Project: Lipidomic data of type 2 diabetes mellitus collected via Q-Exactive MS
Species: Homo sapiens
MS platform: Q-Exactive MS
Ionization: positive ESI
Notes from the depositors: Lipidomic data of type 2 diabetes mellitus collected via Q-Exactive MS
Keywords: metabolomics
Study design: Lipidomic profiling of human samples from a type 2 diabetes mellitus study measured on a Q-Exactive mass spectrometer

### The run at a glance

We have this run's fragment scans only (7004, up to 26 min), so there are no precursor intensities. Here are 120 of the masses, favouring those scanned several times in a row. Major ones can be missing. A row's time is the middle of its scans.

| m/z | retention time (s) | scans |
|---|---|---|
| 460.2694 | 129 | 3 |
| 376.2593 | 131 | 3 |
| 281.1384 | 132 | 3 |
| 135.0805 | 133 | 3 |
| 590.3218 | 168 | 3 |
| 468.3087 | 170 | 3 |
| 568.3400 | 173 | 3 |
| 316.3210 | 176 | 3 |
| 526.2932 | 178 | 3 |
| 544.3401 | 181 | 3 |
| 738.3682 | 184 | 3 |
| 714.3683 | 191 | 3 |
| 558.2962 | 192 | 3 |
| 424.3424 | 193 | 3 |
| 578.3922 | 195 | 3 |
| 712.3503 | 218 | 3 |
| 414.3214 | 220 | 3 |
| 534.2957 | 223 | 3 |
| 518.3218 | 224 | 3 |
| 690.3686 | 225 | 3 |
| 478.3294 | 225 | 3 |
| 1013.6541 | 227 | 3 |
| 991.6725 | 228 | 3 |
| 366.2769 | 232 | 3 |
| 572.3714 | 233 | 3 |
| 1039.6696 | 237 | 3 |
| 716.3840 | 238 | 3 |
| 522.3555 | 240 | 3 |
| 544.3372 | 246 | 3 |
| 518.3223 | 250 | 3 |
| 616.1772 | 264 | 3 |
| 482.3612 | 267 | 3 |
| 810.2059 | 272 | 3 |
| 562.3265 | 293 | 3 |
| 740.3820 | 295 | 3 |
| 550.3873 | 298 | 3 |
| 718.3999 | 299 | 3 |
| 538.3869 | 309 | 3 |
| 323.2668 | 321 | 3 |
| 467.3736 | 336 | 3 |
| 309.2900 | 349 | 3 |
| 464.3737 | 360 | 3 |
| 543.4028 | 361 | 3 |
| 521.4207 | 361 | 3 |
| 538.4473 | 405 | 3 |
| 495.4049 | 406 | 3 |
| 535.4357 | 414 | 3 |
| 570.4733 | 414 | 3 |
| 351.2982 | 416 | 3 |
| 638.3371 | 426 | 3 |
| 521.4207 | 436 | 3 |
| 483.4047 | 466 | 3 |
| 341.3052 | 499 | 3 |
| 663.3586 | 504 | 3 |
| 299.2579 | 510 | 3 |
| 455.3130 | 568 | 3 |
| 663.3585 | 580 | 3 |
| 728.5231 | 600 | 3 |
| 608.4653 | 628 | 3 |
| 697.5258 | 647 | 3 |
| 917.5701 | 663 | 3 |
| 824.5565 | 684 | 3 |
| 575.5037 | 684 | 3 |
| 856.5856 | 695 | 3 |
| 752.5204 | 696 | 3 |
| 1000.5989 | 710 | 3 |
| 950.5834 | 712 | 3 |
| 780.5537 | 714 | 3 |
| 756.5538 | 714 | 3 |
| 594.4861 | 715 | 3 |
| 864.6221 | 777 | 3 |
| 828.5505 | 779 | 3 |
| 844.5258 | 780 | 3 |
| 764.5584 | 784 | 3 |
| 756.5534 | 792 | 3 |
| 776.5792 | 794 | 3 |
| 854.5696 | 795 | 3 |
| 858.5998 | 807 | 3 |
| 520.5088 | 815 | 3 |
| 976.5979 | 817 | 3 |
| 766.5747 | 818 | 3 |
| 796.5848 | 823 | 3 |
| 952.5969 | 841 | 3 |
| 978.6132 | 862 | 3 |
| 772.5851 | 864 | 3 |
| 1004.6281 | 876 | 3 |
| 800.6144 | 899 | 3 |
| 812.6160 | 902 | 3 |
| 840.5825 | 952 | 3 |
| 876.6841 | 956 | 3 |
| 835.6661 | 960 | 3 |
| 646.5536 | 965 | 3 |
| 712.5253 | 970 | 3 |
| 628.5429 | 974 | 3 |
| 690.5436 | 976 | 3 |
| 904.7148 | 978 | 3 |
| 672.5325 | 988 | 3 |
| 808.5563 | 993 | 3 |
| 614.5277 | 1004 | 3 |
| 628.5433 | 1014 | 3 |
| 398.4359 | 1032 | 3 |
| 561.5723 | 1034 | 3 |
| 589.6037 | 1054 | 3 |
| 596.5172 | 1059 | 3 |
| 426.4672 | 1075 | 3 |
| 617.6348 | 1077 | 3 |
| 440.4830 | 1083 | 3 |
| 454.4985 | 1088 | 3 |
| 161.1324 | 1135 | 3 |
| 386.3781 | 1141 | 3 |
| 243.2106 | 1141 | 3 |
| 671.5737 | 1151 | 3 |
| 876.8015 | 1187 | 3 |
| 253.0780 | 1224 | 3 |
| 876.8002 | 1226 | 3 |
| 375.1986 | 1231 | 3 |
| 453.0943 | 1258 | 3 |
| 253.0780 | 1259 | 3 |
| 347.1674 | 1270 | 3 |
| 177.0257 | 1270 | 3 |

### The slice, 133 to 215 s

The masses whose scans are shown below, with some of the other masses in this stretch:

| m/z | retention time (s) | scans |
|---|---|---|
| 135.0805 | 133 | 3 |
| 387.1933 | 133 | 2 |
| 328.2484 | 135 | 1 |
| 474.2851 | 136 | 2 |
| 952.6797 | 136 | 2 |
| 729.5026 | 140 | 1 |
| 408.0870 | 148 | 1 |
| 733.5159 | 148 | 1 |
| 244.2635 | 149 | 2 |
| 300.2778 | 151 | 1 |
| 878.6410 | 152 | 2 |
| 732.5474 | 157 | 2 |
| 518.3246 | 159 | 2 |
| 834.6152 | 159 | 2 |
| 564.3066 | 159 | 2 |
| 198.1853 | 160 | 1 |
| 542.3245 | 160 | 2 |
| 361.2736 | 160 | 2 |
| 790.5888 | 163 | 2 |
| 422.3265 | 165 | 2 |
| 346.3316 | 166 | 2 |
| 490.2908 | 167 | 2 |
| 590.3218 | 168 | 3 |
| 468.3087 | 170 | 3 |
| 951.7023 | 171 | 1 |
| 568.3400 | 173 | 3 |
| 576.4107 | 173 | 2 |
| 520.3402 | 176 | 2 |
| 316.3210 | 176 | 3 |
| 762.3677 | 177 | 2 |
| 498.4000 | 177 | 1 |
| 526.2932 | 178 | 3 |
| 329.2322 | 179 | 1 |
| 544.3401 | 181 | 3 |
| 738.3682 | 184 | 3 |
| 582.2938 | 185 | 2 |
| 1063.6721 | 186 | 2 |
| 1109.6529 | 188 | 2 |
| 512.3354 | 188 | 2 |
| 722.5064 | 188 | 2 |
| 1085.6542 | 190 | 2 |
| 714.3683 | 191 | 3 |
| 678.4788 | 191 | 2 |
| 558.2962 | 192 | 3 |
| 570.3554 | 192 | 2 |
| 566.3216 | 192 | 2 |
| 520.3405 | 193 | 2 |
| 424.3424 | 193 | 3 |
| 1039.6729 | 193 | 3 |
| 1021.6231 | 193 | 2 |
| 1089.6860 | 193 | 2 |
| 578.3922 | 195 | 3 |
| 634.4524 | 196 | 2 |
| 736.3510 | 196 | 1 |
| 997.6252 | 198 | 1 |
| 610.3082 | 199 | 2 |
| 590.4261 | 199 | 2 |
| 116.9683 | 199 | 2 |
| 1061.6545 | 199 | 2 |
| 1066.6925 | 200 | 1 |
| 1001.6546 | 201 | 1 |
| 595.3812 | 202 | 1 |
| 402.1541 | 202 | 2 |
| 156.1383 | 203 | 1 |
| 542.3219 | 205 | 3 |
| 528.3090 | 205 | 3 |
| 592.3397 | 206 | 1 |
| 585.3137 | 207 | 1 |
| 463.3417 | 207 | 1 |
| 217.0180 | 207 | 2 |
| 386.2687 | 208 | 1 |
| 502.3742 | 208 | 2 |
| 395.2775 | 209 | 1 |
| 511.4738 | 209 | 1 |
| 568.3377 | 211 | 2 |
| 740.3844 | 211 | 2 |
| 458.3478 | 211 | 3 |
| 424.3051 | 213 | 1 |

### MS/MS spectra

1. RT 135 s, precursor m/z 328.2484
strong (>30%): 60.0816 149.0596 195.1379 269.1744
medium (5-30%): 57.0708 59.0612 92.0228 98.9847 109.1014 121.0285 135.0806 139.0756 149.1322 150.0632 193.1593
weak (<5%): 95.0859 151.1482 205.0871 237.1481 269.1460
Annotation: Tentative composition C18H34NO4+. Confidence 0.71.
Fragment ions:
  57.0708 C4H9+
  60.0816 C3H10N+
  109.1014 C8H13+
  121.0285 C7H5O2+
  135.0806 C9H11O+
  139.0756 C8H11O2+ (C10H23NO2 lost)
  149.0596 C9H9O2+
  149.1322 C11H17+ (C7H17NO4 lost)
  193.1593 C13H21O+ (C5H13NO3 lost)
  195.1379 C12H19O2+ (C6H15NO2 lost)

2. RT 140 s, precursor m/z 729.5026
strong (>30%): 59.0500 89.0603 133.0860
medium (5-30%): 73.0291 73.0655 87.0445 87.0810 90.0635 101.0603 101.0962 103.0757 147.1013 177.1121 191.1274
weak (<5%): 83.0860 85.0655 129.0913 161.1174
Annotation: Fragments with one fitting formula: 133.0860 C6H13O3+, 103.0757 C5H11O2+, 101.0962 C6H13O+, 101.0603 C5H9O2+, 89.0603 C4H9O2+, 87.0810 C5H11O+, 87.0445 C4H7O2+, 73.0655 C4H9O+, 73.0291 C3H5O2+.

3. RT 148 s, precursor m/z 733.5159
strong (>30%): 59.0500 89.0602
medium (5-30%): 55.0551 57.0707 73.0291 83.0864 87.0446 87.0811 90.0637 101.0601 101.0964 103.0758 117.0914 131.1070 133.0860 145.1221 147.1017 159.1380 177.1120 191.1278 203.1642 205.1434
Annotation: Fragments with one fitting formula: 159.1380 C9H19O2+, 147.1017 C7H15O3+, 133.0860 C6H13O3+, 131.1070 C7H15O2+, 117.0914 C6H13O2+, 103.0758 C5H11O2+, 101.0964 C6H13O+, 101.0601 C5H9O2+, 89.0602 C4H9O2+, 87.0811 C5H11O+, 87.0446 C4H7O2+, 73.0291 C3H5O2+.

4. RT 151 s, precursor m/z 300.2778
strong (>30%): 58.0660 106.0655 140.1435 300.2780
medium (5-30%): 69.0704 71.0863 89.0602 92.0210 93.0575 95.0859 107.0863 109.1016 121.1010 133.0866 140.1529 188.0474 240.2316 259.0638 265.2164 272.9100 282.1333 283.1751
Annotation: Fragments with one fitting formula: 95.0859 C7H11+, 89.0602 C4H9O2+, 71.0863 C5H11+, 69.0704 C5H9+.

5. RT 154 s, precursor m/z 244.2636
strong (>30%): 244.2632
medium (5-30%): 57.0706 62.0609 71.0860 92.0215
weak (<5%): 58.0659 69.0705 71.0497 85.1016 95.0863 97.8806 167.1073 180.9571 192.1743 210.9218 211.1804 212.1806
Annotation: C15H34NO+; most likely C15H33NO as [M+H]+. No structure assigned. Confidence 0.88.
Fragment ions:
  57.0706 C4H9+ (C11H25NO lost)
  58.0659 C3H8N+ (C12H26O lost)
  62.0609 C2H8NO+ (C13H26 lost)
  69.0705 C5H9+
  71.0497 C4H7O+
  71.0860 C5H11+ (C10H23NO lost)
  85.1016 C6H13+ (C9H21NO lost)
  95.0863 C7H11+
  244.2632 C15H34NO+ precursor
Candidates for C15H33NO [M+H]+, with the chance of each:
  2-(tridecan-2-ylamino)ethanol, CCCCCCCCCCCC(C)NCCO (0.13)
  other (0.87)

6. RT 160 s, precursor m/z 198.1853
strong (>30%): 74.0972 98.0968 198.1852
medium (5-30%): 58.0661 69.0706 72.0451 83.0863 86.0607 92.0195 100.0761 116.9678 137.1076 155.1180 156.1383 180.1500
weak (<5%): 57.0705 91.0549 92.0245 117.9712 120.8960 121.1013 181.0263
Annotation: C12H24NO+; most likely C12H23NO as [M+H]+. No structure assigned. Confidence 0.85.
Fragment ions:
  57.0705 C4H9+ (C8H15NO lost)
  58.0661 C3H8N+ (C9H16O lost)
  69.0706 C5H9+ (C7H15NO lost)
  72.0451 C3H6NO+ (C9H18 lost)
  74.0972 C4H12N+ (C8H12O lost)
  83.0863 C6H11+ (C6H13NO lost)
  86.0607 C4H8NO+ (C8H16 lost)
  91.0549 C7H7+
  98.0968 C6H12N+ (C6H12O lost)
  100.0761 C5H10NO+ (C7H14 lost)
  121.1013 C9H13+
  156.1383 C9H18NO+ (C3H6 lost)
  198.1852 C12H24NO+ precursor

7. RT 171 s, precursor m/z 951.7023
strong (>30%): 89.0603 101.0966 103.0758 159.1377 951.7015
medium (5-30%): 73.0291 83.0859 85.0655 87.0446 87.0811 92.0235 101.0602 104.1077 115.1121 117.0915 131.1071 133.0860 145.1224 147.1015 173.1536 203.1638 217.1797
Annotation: C47H100NO17+; most likely C47H96O17 as [M+NH4]+. No structure assigned. The selected precursor is its M+1 isotope peak. Confidence 0.71.

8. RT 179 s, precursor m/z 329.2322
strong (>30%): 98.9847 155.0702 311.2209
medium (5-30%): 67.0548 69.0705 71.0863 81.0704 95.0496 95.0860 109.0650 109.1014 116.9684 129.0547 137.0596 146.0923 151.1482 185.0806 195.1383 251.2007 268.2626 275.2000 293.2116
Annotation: Ion formula C18H33O5+; adduct and structure open. Confidence 0.93.
Fragment ions:
  67.0548 C5H7+
  69.0705 C5H9+
  71.0863 C5H11+
  81.0704 C6H9+
  95.0496 C6H7O+
  95.0860 C7H11+
  109.0650 C7H9O+
  109.1014 C8H13+
  129.0547 C6H9O3+
  137.0596 C8H9O2+
  151.1482 C11H19+ (C7H14O5 lost)
  155.0702 C8H11O3+ (C10H22O2 lost)
  185.0806 C9H13O4+ (C9H20O lost)
  195.1383 C12H19O2+ (C6H14O3 lost)
  251.2007 C16H27O2+ (C2H6O3 lost)
  293.2116 C18H29O3+ (2 H2O lost)

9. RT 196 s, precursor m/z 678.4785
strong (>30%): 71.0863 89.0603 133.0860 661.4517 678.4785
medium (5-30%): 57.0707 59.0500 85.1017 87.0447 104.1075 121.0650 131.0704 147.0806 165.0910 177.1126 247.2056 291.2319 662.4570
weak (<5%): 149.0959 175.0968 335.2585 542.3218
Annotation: Ion formula C35H68NO11+; adduct and structure open. Confidence 0.99. Likely class: Phenol ethers.
Fragment ions:
  57.0707 C4H9+
  59.0500 C3H7O+
  71.0863 C5H11+
  85.1017 C6H13+
  87.0447 C4H7O2+
  89.0603 C4H9O2+
  121.0650 C8H9O+
  131.0704 C6H11O3+
  133.0860 C6H13O3+
  147.0806 C10H11O+
  149.0959 C10H13O+
  165.0910 C10H13O2+
  177.1126 C8H17O4+
  247.2056 C17H27O+
  335.2585 C21H35O3+
  678.4785 C35H68NO11+ precursor

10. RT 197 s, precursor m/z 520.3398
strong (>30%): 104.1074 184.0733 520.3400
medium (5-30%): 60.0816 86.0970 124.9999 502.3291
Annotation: [M+H]+ of LPC 18:2, C26H50NO7P (rule-based lipid annotation).
Fragment ions:
  60.0816 C3H10N+
  86.0970 C5H12N+
  104.1074 C5H14NO+
  124.9999 C2H6O4P+
  184.0733 C5H15NO4P+
  520.3400 C26H51NO7P+ precursor

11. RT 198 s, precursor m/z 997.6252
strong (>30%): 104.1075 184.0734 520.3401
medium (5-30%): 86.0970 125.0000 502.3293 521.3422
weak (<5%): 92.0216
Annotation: Fragments with one fitting formula: 104.1075 C5H14NO+, 86.0970 C5H12N+.

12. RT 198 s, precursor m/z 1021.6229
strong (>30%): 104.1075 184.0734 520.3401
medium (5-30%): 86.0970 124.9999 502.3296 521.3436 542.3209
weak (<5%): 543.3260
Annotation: Fragments with one fitting formula: 104.1075 C5H14NO+, 86.0970 C5H12N+.

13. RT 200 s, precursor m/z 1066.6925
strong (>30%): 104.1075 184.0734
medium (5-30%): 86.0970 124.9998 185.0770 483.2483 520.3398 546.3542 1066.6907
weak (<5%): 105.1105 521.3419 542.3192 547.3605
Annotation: Fragments with one fitting formula: 104.1075 C5H14NO+, 86.0970 C5H12N+.

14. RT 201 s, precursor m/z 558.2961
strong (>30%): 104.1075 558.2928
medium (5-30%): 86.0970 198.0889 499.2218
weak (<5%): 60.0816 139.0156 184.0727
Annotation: Elutes with scan 10, and the two masses fit one molecule, C26H50NO7P, as [M+H]+ there and [M+K]+ here. Without that clue: Fragments with one fitting formula: 104.1075 C5H14NO+, 86.0970 C5H12N+.

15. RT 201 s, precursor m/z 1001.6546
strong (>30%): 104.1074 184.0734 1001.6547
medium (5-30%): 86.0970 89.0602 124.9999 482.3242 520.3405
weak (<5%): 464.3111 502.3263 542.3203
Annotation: Fragments with one fitting formula: 104.1074 C5H14NO+, 89.0602 C4H9O2+, 86.0970 C5H12N+.

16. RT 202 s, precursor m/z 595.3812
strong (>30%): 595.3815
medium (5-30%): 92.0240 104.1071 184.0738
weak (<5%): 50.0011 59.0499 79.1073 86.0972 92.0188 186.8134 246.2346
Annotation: Fragments with one fitting formula: 104.1071 C5H14NO+, 86.0972 C5H12N+.

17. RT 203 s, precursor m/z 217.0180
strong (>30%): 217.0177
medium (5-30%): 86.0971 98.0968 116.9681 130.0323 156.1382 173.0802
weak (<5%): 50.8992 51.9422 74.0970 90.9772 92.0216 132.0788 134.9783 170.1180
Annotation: Not annotated.

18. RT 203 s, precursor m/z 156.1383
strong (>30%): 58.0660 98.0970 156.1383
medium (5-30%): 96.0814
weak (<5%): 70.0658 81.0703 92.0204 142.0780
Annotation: Tentatively Triacetonamine, CC1(C)CC(=O)CC(C)(C)N1 (C9H17NO, [M+H]+). Confidence 0.66.
Fragment ions:
  58.0660 C3H8N+ (C6H10O lost)
  81.0703 C6H9+ (C3H9NO lost)
  96.0814 C6H10N+ (C3H8O lost)
  98.0970 C6H12N+ (C3H6O lost)
  156.1383 C9H18NO+ precursor
Candidates for C9H17NO [M+H]+, with the chance of each:
  Triacetonamine, CC1(C)CC(=O)CC(C)(C)N1 (0.66)
  other (0.34)

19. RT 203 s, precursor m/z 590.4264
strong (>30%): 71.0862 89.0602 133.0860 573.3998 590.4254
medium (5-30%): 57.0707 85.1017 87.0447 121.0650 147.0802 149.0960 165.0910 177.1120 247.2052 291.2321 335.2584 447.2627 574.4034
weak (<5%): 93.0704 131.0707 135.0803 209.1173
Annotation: [M+NH4]+ of C31H56O9; a weak lead is CCCCCCCCCc1ccc(OCCOCCOCCOCCOCCOCCOCCOCCO)cc1 or something close to it. Confidence 0.53. Likely class: Phenol ethers.
Fragment ions:
  57.0707 C4H9+
  71.0862 C5H11+
  85.1017 C6H13+
  87.0447 C4H7O2+
  93.0704 C7H9+
  121.0650 C8H9O+
  131.0707 C6H11O3+
  147.0802 C10H11O+
  149.0960 C10H13O+
  165.0910 C10H13O2+
  209.1173 C12H17O3+
  291.2321 C19H31O2+
  590.4254 C31H60NO9+ precursor
Candidates for C31H56O9 [M+NH4]+, with the chance of each:
  CCCCCCCCCc1ccc(OCCOCCOCCOCCOCCOCCOCCOCCO)cc1 (0.42)
  CCCCCCC(C)(C)c1ccc(OCCOCCOCCOCCOCCOCCOCCOCCO)cc1 (0.07)
  CCC(C)CCC(CC)c1ccc(OCCOCCOCCOCCOCCOCCOCCOCCO)cc1 (0.03)
  other (0.48)

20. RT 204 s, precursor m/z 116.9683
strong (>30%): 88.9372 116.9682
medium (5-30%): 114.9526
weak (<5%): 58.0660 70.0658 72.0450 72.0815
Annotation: Reads as inorganic or metal-containing ion. Confidence 0.80.

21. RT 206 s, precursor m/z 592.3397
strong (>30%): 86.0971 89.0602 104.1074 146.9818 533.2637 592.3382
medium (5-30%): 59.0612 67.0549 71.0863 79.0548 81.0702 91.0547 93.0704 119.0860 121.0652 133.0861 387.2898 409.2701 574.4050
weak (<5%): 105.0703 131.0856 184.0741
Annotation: Likely the lipid LPC 22:5 (C30H52NO7P, [M+Na]+). Confidence 0.78.
Fragment ions:
  67.0549 C5H7+
  71.0863 C5H11+
  79.0548 C6H7+
  81.0702 C6H9+
  86.0971 C5H12N+
  91.0547 C7H7+
  93.0704 C7H9+
  104.1074 C5H14NO+
  105.0703 C8H9+
  119.0860 C9H11+
  121.0652 C8H9O+
  131.0856 C10H11+
  146.9818 C2H5NaO4P+
  387.2898 C25H39O3+
  592.3382 C30H52NNaO7P+ precursor

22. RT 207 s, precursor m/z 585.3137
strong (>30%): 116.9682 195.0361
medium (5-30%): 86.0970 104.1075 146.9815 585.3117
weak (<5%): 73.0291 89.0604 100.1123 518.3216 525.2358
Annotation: Fragments with one fitting formula: 104.1075 C5H14NO+, 86.0970 C5H12N+.

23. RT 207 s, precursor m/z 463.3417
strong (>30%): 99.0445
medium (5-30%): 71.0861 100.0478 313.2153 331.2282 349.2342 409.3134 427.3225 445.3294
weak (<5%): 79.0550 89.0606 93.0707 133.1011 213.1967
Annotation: Ranked ion formulas (unconfirmed): C28H47O5+, score 0.97. Assuming C28H47O5+: assigned product ions: 427.3225 C28H43O3+, 331.2282 C21H31O3+, 133.1011 C10H13+, 99.0445 C5H7O2+, 93.0707 C7H9+, 71.0861 C5H11+.

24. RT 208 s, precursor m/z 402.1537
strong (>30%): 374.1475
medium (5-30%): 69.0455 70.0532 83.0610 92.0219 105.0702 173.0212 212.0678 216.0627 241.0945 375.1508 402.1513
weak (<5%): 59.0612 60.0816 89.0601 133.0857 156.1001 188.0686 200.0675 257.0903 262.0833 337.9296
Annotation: Fragments with one fitting formula: 105.0702 C8H9+, 83.0610 C4H7N2+, 69.0455 C3H5N2+.

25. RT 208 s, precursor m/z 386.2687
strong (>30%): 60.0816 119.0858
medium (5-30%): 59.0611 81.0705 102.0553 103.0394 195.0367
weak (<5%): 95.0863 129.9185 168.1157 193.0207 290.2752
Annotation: Fragments with one fitting formula: 119.0858 C9H11+, 103.0394 C4H7O3+, 102.0553 C4H8NO2+, 81.0705 C6H9+.

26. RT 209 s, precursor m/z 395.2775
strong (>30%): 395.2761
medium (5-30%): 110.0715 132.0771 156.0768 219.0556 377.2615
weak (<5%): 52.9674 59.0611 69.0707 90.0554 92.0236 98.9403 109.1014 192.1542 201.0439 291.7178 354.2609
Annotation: Fragments with one fitting formula: 156.0768 C6H10N3O2+, 110.0715 C5H8N3+, 109.1014 C8H13+, 90.0554 C3H8NO2+.

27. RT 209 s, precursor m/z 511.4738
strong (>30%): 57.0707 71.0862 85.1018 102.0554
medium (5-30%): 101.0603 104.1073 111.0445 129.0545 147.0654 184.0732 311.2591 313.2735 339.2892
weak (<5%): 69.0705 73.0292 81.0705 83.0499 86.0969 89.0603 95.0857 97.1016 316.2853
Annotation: Tentative composition C32H63O4+. Confidence 0.50.
Fragment ions:
  57.0707 C4H9+
  71.0862 C5H11+
  85.1018 C6H13+
  101.0603 C5H9O2+
  111.0445 C6H7O2+
  129.0545 C6H9O3+
  147.0654 C6H11O4+
  311.2591 C19H35O3+

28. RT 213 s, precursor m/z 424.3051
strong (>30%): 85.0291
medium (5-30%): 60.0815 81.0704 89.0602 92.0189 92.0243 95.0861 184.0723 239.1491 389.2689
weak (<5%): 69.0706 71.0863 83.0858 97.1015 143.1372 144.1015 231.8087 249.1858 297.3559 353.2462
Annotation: Lipid: CAR 17:3;O (C24H41NO5, [M+H]+).
Fragment ions:
  60.0815 C3H10N+
  71.0863 C5H11+
  81.0704 C6H9+
  85.0291 C4H5O2+
  95.0861 C7H11+
  97.1015 C7H13+
  389.2689 C24H37O4+ (H2O + NH3 lost)

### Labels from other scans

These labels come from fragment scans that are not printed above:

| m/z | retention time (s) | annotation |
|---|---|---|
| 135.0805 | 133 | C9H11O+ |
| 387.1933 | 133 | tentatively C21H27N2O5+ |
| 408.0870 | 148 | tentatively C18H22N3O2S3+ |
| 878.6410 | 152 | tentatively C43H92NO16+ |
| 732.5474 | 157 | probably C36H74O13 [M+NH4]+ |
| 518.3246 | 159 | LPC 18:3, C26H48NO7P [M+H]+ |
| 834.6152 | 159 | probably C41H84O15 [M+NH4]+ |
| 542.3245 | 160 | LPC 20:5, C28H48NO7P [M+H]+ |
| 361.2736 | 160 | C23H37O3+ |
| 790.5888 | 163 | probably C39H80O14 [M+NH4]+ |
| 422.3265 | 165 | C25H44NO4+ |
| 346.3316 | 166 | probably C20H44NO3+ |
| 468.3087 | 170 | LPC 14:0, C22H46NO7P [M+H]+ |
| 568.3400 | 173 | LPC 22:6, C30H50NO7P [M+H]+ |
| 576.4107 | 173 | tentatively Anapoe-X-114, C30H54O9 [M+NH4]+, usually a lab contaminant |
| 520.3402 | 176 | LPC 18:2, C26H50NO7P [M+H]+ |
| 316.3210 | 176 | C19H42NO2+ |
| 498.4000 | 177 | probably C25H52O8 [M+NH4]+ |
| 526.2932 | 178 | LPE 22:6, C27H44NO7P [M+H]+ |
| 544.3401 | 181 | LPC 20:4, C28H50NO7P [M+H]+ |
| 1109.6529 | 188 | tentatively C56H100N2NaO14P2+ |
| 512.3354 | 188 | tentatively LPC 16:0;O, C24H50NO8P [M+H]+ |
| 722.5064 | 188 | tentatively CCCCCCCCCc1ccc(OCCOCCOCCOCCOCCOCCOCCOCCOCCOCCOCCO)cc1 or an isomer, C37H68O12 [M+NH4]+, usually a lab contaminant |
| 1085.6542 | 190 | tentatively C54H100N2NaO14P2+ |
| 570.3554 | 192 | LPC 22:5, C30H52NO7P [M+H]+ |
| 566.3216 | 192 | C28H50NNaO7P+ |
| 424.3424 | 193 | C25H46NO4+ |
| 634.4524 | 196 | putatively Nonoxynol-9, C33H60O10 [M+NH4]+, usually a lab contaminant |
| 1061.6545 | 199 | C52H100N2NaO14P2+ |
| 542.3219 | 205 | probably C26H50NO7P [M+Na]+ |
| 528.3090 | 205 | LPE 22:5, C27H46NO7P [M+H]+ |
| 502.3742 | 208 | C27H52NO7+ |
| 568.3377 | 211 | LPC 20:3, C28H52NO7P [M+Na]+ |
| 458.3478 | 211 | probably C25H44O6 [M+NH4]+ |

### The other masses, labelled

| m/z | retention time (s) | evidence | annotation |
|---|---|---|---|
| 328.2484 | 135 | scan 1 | tentatively C18H34NO4+ |
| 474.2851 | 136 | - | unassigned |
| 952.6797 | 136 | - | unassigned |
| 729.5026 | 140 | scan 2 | unassigned |
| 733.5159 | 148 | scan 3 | unassigned |
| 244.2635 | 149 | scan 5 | probably C15H33NO [M+H]+ |
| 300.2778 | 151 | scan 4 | unassigned |
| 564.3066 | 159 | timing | probably [M+Na]+ of the molecule that gives 542.3245 (LPC 20:5) |
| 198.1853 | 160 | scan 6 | probably C12H23NO [M+H]+ |
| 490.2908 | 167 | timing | probably [M+Na]+ of the molecule that gives 468.3087 (LPC 14:0) |
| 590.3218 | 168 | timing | probably [M+Na]+ of the molecule that gives 568.3400 (LPC 22:6) |
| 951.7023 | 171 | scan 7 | perhaps an isotope peak of C47H100NO17+ |
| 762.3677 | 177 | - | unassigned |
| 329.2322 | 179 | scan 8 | C18H33O5+ |
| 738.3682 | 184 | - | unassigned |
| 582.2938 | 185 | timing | probably [M+K]+ of the molecule that gives 544.3401 (LPC 20:4) |
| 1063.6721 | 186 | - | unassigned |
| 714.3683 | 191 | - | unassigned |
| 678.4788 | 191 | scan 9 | C35H68NO11+ |
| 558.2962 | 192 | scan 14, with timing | probably [M+K]+ of the molecule that gives 520.3405 (LPC 18:2) |
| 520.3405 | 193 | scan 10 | LPC 18:2, C26H50NO7P [M+H]+ |
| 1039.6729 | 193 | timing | probably [2M+H]+ of the molecule that gives 520.3405 (LPC 18:2) |
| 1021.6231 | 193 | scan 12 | unassigned |
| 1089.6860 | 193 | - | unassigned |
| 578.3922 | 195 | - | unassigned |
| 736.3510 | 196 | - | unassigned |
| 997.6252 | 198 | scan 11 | unassigned |
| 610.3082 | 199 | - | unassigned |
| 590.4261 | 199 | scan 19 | tentatively CCCCCCCCCc1ccc(OCCOCCOCCOCCOCCOCCOCCOCCO)cc1 or an isomer, C31H56O9 [M+NH4]+, usually a lab contaminant |
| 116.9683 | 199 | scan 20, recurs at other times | probably an inorganic or metal-containing ion (perhaps background, or a peak's tail) |
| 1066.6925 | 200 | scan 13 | unassigned |
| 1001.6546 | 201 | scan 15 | unassigned |
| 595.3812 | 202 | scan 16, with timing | probably [M+Na]+ of the molecule that gives 590.4261 (tentatively CCCCCCCCCc1ccc(OCCOCCOCCOCCOCCOCCOCCOCCO)cc1 or an isomer), usually a lab contaminant |
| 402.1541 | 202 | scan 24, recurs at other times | unassigned (perhaps background, or a peak's tail) |
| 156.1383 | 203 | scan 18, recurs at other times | tentatively Triacetonamine, C9H17NO [M+H]+, usually a lab contaminant (perhaps background, or a peak's tail) |
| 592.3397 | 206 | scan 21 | likely LPC 22:5, C30H52NO7P [M+Na]+ |
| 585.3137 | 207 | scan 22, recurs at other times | unassigned (perhaps background, or a peak's tail) |
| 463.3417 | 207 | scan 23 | unassigned |
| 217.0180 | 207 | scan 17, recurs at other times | unassigned (perhaps background, or a peak's tail) |
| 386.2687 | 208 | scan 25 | unassigned |
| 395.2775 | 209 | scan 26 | unassigned |
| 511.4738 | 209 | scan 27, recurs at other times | tentatively C32H63O4+ (perhaps background, or a peak's tail) |
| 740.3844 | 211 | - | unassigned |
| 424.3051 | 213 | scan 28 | CAR 17:3;O, C24H41NO5 [M+H]+ |

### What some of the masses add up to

- At 160 s, 2 masses probably come from one molecule, LPC 20:5 (C28H48NO7P): 542.3245 [M+H]+ and 564.3066 [M+Na]+.
- At 170 s, 2 masses probably come from one molecule, LPC 14:0 (C22H46NO7P): 468.3087 [M+H]+ and 490.2908 [M+Na]+.
- At 173 s, 2 masses probably come from one molecule, LPC 22:6 (C30H50NO7P): 568.3400 [M+H]+ and 590.3218 [M+Na]+.
- At 181 s, 2 masses probably come from one molecule, LPC 20:4 (C28H50NO7P): 544.3401 [M+H]+ and 582.2938 [M+K]+.
- At 193 s, 3 masses probably come from one molecule, LPC 18:2 (C26H50NO7P): 520.3405 [M+H]+, 558.2962 [M+K]+ and 1039.6729 [2M+H]+.
- At 199 s, 2 masses probably come from one molecule, tentatively CCCCCCCCCc1ccc(OCCOCCOCCOCCOCCOCCOCCOCCO)cc1 or an isomer (C31H56O9), usually a lab contaminant: 590.4261 [M+NH4]+ and 595.3812 [M+Na]+.